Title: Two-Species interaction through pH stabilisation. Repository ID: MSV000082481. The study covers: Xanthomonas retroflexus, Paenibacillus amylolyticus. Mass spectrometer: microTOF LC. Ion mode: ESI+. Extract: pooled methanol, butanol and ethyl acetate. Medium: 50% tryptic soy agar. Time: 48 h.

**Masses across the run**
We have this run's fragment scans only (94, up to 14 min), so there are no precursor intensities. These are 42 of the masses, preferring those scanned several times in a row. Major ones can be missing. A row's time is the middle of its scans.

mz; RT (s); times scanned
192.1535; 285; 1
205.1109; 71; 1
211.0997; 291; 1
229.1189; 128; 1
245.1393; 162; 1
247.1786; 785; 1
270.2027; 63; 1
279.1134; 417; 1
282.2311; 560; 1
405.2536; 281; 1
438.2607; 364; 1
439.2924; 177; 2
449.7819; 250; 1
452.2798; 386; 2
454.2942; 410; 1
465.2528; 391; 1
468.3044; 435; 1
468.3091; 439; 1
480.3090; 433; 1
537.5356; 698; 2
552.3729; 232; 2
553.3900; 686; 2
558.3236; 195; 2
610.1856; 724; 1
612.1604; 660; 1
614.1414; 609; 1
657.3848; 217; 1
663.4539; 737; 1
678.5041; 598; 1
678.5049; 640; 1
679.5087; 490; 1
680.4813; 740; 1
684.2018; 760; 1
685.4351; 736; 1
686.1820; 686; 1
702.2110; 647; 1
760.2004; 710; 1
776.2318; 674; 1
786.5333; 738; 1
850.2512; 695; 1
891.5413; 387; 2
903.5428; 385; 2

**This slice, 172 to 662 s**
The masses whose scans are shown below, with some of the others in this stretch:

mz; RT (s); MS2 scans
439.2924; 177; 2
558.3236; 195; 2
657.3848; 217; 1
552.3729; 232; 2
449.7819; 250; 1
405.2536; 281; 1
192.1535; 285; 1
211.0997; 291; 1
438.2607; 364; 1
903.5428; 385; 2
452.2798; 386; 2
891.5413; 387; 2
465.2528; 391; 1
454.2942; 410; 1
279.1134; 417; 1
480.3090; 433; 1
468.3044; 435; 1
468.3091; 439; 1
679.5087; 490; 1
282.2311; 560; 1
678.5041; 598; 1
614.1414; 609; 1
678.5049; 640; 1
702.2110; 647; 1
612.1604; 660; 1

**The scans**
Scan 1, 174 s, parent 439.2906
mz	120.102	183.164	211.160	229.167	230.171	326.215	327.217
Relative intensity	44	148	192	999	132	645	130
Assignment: Ion C22H39N4O5+, likely [M+H]+ of C22H38N4O5; structure open. (p = 0.88). Likely class: Polypeptides. A better scan would help confirm this.
Fragment ions:
m/z 326.215 C21H28NO2+
m/z 229.167 C10H21N4O2+
m/z 120.102 C5H14NO2+
Candidates for C22H38N4O5 [M+H]+, with the chance of each:
CC(C)CC(N)C(=O)N1CCCC1C(=O)N1CCCC1C(=O)NC(CC(C)C)C(=O)O: 8%
CCC(C)C(N)C(=O)N1CCCC1C(=O)N1CCCC1C(=O)NC(CC(C)C)C(=O)O (in silico): 6%
CCC(C)C(NC(=O)C1CCCN1C(=O)C1CCCN1C(=O)C(N)CC(C)C)C(=O)O (in silico): 3%
CCC(C)C(N)C(=O)N1CCCC1C(=O)N1CCCC1C(=O)NC(C(=O)O)C(C)CC (in silico): 3%
other: 80%

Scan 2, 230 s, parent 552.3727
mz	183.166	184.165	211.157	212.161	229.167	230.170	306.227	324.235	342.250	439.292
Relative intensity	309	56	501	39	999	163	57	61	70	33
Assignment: Ion C28H50N5O6+, likely [M+H]+ of C28H49N5O6; structure open. A better scan would help confirm this. (p = 0.83).
Fragment ions:
m/z 342.250 C16H32N5O3+
m/z 229.167 C10H21N4O2+
m/z 211.157 C10H19N4O+
Candidates for C28H49N5O6 [M+H]+, with the chance of each:
CCC(C)C(N)C(=O)N1CCCC1C(=O)NC(C(=O)N1CCCC1C(=O)NC(C(=O)O)C(C)CC)C(C)CC (in silico): 13%
CC(C)CC(N)C(=O)N1CCCC1C(=O)NC(CC(C)C)C(=O)N1CCCC1C(=O)NC(CC(C)C)C(=O)O: 4%
other: 83%

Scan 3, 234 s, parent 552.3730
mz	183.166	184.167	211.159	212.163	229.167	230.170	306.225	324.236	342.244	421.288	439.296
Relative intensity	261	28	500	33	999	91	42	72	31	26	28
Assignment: Ion C28H50N5O6+, likely [M+H]+ of C28H49N5O6; structure open. A better scan would help confirm this. (p = 0.72).
Fragment ions:
m/z 229.167 C10H21N4O2+
Candidates for C28H49N5O6 [M+H]+, with the chance of each:
CCC(C)C(N)C(=O)N1CCCC1C(=O)NC(C(=O)N1CCCC1C(=O)NC(C(=O)O)C(C)CC)C(C)CC (in silico): 11%
CC(C)CC(N)C(=O)N1CCCC1C(=O)NC(CC(C)C)C(=O)N1CCCC1C(=O)NC(CC(C)C)C(=O)O: 4%
other: 85%

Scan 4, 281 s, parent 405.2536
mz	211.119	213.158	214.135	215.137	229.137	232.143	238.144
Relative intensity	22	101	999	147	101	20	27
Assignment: Tentatively DEET, CCN(CC)C(=O)c1cccc(C)c1 (C12H17NO, [2M+Na]+). This ion alone may not settle the call. (p = 0.68).
Fragment ions:
m/z 229.137 C14H17N2O+ (loss of C10H17NaO)
m/z 213.158 C9H22N2NaO2+ (loss of C15H12)

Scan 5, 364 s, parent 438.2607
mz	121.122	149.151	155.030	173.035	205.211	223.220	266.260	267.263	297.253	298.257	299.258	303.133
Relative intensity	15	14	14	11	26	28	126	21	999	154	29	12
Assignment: The ion is C20H41NO7P+. A better scan would help confirm this.

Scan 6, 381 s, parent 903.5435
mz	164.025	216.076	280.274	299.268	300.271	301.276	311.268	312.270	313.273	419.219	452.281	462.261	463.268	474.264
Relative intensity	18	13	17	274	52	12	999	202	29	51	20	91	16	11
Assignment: Likely the lipid LPE 16:1 (C21H42NO7P, [2M+H]+). This ion alone may not settle the call. (p = 0.70).
Fragment ions:
m/z 299.268 C17H35N2O2+

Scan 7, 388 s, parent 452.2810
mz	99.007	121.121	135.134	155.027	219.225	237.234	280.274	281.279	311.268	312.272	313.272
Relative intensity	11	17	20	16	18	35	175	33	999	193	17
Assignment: The ion is C21H43NO7P+. A better scan would help confirm this.

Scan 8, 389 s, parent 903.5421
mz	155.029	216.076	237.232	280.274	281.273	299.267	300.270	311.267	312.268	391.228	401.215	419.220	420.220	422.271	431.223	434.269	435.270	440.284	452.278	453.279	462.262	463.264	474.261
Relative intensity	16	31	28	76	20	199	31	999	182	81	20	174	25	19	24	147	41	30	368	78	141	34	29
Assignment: Tentatively the lipid LPE 16:1 (C21H42NO7P, [2M+H]+). This ion alone may not settle the call. (p = 0.57)

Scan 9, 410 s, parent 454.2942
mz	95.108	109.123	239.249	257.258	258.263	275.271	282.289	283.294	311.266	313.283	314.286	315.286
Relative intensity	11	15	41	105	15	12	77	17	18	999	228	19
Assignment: The ion is C21H45NO7P+. A better scan would help confirm this.

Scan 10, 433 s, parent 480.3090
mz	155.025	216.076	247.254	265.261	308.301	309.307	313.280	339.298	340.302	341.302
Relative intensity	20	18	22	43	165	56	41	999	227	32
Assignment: The ion is C23H47NO7P+. A better scan would help confirm this.

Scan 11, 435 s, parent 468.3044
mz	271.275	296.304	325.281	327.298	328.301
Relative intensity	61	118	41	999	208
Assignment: Tentative composition C22H47NO7P+. A better scan would help confirm this.

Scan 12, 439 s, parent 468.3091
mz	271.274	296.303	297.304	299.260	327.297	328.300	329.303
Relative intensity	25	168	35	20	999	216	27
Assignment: The ion is C22H47NO7P+. A better scan would help confirm this.

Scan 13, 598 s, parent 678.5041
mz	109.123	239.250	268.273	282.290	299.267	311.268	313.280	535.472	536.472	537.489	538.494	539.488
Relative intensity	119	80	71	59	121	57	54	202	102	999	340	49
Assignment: Ion C36H73NO8P+, likely [M+H]+ of C36H72NO8P; structure open. (p = 0.83). Likely class: Glycerophospholipids. A better scan would help confirm this.
Fragment ions:
m/z 537.489 C34H65O4+ (loss of C2H8NO4P)
m/z 536.472 C33H62NO4+

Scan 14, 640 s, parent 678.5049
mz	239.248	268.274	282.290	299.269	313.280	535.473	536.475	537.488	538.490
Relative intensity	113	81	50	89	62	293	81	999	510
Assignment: Tentative composition C36H73NO8P+. A better scan would help confirm this. (p = 0.80).
Fragment ions:
m/z 537.488 C34H65O4+ (loss of C2H8NO4P)

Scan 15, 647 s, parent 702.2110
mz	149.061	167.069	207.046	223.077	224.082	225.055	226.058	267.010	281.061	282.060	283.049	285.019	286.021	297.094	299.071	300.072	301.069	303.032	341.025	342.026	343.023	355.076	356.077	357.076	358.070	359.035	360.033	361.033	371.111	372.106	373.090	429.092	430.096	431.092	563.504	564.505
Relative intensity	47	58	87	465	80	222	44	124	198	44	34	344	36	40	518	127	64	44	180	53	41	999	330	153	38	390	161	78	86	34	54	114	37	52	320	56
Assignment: Likely siloxane background ion. A better scan would help confirm this. (p = 0.92)

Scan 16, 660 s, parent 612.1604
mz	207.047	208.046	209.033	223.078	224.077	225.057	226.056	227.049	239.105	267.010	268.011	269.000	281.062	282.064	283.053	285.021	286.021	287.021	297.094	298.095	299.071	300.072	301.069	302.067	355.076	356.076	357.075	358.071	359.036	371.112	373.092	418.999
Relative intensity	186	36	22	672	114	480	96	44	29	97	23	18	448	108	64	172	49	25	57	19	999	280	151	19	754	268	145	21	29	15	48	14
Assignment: Likely siloxane background ion. A better scan would help confirm this. (p = 0.93)

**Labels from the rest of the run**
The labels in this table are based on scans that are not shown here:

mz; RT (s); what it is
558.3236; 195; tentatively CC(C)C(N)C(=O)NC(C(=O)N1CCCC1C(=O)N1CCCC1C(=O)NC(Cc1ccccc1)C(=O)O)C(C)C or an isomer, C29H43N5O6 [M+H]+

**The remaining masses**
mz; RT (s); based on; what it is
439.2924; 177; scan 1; probably C22H38N4O5 [M+H]+
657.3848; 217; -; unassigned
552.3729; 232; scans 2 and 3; probably C28H49N5O6 [M+H]+
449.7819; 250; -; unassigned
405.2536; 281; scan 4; tentatively DEET, C12H17NO [2M+Na]+
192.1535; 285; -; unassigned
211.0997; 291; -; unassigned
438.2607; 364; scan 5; probably C20H41NO7P+
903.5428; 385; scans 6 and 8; likely LPE 16:1, C21H42NO7P [2M+H]+
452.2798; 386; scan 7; probably C21H43NO7P+
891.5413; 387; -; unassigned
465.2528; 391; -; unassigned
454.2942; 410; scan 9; probably C21H45NO7P+
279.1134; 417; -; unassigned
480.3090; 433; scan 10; probably C23H47NO7P+
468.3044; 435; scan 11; tentatively C22H47NO7P+
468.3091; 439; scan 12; probably C22H47NO7P+
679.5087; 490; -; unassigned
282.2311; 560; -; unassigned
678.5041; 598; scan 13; probably C36H72NO8P [M+H]+
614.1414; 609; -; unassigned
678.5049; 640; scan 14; tentatively C36H73NO8P+
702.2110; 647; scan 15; probably a siloxane background ion
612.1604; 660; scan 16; probably a siloxane background ion